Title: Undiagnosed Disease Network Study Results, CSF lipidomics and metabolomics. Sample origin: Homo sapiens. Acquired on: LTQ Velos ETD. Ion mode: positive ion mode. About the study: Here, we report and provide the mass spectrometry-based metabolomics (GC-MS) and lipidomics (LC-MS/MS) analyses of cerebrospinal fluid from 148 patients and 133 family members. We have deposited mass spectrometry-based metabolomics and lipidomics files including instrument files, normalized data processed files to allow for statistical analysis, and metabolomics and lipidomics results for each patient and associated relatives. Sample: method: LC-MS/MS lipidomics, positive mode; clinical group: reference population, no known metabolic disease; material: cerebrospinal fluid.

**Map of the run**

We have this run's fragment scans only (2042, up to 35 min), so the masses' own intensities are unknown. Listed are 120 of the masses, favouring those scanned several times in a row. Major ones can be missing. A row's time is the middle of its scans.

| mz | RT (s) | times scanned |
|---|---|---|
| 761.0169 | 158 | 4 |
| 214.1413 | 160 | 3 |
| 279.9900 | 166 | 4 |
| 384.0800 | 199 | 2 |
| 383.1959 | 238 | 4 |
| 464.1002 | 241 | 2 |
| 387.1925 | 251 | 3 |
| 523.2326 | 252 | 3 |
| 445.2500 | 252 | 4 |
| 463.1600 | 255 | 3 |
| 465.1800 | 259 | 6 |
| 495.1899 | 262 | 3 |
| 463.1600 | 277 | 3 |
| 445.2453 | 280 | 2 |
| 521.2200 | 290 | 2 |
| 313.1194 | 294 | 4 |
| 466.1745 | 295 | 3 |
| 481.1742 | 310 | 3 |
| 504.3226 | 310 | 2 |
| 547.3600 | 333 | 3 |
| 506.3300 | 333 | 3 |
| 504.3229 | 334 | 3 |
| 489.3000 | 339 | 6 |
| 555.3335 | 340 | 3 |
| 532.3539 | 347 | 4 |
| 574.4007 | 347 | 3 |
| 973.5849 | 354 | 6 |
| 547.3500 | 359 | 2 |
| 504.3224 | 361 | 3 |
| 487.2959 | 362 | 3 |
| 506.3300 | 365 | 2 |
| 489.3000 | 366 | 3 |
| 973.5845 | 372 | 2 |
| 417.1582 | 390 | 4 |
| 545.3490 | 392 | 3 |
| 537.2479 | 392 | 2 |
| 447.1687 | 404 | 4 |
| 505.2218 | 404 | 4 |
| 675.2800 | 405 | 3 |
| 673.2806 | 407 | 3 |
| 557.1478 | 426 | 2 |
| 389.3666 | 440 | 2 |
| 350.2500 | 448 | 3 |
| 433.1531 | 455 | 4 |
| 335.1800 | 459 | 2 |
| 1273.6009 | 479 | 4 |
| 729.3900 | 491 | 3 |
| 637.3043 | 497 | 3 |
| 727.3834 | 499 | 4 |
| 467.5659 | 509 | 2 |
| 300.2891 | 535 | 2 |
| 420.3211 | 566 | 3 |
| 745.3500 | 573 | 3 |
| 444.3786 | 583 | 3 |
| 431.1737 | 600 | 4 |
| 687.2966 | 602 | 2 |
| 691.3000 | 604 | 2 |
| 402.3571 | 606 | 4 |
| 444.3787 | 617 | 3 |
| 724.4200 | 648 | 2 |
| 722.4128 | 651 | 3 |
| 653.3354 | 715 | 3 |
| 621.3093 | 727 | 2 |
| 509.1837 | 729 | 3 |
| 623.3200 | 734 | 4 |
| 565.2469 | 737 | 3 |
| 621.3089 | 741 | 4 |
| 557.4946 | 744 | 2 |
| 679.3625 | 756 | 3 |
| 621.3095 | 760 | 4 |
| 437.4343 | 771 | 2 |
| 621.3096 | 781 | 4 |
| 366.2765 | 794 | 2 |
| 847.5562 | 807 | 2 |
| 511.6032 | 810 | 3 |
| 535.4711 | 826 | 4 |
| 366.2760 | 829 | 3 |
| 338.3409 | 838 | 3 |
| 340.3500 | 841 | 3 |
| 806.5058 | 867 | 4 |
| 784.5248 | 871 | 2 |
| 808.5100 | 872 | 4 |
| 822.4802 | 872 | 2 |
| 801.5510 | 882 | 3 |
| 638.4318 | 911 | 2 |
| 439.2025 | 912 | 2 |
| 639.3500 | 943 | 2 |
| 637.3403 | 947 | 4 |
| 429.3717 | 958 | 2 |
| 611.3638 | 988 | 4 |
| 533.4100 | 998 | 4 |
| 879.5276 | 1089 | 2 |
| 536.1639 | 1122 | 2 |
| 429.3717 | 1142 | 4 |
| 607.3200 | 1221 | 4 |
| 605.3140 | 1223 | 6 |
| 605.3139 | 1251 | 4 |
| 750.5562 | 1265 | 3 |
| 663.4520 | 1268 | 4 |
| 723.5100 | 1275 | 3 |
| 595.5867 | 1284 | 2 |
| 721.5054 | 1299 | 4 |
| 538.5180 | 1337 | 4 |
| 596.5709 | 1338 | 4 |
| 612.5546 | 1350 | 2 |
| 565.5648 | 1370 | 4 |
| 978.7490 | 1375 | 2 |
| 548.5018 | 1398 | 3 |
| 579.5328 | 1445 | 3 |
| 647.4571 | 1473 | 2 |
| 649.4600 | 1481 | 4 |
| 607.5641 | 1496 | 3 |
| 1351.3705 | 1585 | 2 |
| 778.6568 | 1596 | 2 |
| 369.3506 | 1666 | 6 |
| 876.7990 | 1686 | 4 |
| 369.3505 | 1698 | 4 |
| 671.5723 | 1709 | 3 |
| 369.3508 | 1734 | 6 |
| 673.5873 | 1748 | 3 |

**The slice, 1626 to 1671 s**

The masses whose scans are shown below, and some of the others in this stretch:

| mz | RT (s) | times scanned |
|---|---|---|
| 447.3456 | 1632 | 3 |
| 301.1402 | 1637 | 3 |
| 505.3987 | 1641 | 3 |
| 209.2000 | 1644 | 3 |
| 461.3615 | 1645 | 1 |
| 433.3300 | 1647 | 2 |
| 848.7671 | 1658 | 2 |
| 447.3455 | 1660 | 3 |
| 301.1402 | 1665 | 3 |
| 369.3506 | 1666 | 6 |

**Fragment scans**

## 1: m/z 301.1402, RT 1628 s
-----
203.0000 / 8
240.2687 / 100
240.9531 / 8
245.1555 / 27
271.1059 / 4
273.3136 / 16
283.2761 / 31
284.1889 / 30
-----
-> Tentative composition C16H22NaO4+. This scan alone may not settle the call.

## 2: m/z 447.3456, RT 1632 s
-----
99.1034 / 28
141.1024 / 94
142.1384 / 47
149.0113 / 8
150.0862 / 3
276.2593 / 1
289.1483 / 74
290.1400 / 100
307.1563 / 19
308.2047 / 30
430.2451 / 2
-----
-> Tentative composition C28H47O4+. This scan alone may not settle the call. Some main peaks are unassigned, so the spectrum may be mixed.

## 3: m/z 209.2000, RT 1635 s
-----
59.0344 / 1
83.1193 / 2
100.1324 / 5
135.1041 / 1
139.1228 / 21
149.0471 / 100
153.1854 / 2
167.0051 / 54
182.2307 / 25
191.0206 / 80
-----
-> Ion formula C13H25N2+; adduct and structure open. This scan alone may not settle the call. Some main peaks are unassigned, so the spectrum may be mixed.

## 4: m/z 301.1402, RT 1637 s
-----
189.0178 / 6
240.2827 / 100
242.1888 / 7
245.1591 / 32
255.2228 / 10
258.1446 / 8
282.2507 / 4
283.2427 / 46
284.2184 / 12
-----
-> Tentative composition C16H22NaO4+.

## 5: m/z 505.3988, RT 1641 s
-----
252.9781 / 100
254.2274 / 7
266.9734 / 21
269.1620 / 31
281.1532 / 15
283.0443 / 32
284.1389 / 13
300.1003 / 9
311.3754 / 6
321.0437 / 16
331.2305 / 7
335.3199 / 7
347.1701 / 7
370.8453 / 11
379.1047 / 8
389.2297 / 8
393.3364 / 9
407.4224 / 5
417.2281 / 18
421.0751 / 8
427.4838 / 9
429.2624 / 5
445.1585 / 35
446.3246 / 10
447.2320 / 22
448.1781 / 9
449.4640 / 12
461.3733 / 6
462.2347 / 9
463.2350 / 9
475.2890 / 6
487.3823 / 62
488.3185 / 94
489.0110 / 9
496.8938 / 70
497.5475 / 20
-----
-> Tentative composition C30H53N2O4+. This scan alone may not settle the call. Some main peaks are unassigned, so the spectrum may be mixed.

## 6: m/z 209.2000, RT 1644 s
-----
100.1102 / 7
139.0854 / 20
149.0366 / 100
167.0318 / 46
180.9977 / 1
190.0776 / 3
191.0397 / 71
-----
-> Tentative composition C13H25N2+. This scan alone may not settle the call. Some main peaks are unassigned, so the spectrum may be mixed.

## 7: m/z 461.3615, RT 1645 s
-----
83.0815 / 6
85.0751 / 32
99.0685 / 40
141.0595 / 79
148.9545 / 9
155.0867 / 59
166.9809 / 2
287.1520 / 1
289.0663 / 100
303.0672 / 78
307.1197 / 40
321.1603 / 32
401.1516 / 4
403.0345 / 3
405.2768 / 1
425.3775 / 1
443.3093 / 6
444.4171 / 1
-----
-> Tentative composition C29H49O4+. Another ion of the same compound would help confirm this. Some main peaks are unassigned, so the spectrum may be mixed.

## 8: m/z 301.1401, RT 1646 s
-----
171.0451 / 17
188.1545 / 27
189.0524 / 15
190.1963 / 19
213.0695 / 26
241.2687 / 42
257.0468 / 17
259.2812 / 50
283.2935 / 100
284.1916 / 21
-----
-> Ion formula C16H22NaO4+; adduct and structure open. This scan alone may not settle the call.

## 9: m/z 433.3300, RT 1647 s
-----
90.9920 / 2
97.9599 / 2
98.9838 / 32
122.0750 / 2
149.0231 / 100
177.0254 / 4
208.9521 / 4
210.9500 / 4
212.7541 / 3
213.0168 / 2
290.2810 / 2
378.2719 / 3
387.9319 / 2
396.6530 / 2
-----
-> Tentative composition C27H45O4+. Confidence 0.58.
Ranked candidates for C27H44O4 [M+H]+:
  0.16 2-O-decyl 1-O-nonyl benzene-1,2-dicarboxylate, CCCCCCCCCCOC(=O)c1ccccc1C(=O)OCCCCCCCCC
  0.84 none of these
Fragment ions:
  149.0231 = C8H5O3+

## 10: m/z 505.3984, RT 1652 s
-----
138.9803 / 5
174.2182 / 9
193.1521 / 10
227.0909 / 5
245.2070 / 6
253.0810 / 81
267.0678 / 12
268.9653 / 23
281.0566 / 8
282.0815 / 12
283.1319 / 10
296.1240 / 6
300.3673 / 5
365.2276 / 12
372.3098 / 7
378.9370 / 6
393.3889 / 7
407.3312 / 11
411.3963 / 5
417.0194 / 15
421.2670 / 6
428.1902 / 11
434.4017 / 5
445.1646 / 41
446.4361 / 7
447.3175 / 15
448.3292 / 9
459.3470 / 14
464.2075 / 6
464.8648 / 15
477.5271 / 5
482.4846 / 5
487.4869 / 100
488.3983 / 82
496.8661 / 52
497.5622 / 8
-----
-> Tentative composition C30H53N2O4+. This scan alone may not settle the call.

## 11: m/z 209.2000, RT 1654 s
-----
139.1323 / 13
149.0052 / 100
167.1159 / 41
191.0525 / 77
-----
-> Tentative composition C13H25N2+. This scan alone may not settle the call. Some main peaks are unassigned, so the spectrum may be mixed.

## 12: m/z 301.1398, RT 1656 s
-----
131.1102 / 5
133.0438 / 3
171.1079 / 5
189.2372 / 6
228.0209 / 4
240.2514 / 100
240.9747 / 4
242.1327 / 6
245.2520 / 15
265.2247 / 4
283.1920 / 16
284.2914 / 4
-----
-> Ion formula C16H22NaO4+; adduct and structure open. Another ion of the same compound would help confirm this.

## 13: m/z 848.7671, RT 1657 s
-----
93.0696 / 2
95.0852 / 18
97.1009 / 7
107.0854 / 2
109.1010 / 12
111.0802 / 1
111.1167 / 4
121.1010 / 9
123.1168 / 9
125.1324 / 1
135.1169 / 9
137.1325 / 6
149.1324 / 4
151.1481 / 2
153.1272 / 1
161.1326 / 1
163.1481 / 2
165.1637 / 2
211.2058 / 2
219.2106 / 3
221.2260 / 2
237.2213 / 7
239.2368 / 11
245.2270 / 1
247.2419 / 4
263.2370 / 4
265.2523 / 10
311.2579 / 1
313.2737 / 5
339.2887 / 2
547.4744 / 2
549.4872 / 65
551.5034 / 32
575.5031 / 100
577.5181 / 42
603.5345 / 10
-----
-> Level 3: TG 50:2 | C53H98O6 | [M+NH4]+.
Fragment ions:
  95.0852 = C7H11+
  97.1009 = C7H13+
  109.1010 = C8H13+
  111.1167 = C8H15+
  121.1010 = C9H13+
  123.1168 = C9H15+
  135.1169 = C10H15+
  137.1325 = C10H17+
  149.1324 = C11H17+
  237.2213 = C16H29O+
  239.2368 = C16H31O+
  263.2370 = C18H31O+
  265.2523 = C18H33O+
  313.2737 = C19H37O3+
  549.4872 = C35H65O4+
  551.5034 = C35H67O4+
  575.5031 = C37H67O4+
  577.5181 = C37H69O4+
  603.5345 = C39H71O4+

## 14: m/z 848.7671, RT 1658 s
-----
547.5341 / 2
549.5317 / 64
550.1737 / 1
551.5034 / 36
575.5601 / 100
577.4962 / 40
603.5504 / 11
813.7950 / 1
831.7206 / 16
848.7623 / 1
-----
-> Tentative composition C53H102NO6+.

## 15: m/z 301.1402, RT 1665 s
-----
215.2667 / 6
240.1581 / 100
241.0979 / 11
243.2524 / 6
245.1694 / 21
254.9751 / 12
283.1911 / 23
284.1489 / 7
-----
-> Tentative composition C16H22NaO4+. This scan alone may not settle the call.

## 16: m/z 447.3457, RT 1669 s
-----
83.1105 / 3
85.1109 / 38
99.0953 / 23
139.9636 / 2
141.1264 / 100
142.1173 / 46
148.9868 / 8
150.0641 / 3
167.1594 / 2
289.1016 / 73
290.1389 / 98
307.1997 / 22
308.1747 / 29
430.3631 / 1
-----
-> Tentative composition C28H47O4+. This scan alone may not settle the call. Some main peaks are unassigned, so the spectrum may be mixed.

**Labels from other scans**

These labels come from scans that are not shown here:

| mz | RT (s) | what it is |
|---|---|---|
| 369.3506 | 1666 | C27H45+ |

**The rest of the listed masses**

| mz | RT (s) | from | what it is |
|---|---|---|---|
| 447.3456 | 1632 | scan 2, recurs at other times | tentatively C28H47O4+ (the spectrum may be mixed) (perhaps background, or a peak's tail) |
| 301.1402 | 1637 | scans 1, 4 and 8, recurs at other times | tentatively C16H22NaO4+ (perhaps background, or a peak's tail) |
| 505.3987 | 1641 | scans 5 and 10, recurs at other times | tentatively C30H53N2O4+ (the spectrum may be mixed) (perhaps background, or a peak's tail) |
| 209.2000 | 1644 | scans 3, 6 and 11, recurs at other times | probably C13H25N2+ (the spectrum may be mixed) (perhaps background, or a peak's tail) |
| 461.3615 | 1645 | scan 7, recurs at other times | tentatively C29H49O4+ (the spectrum may be mixed) (perhaps background, or a peak's tail) |
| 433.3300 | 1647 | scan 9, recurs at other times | tentatively C27H45O4+ (perhaps background, or a peak's tail) |
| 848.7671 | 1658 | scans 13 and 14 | TG 50:2, C53H98O6 [M+NH4]+ |
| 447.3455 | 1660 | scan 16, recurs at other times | tentatively C28H47O4+ (the spectrum may be mixed) (perhaps background, or a peak's tail) |
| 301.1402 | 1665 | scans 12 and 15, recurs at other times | probably C16H22NaO4+ (perhaps background, or a peak's tail) |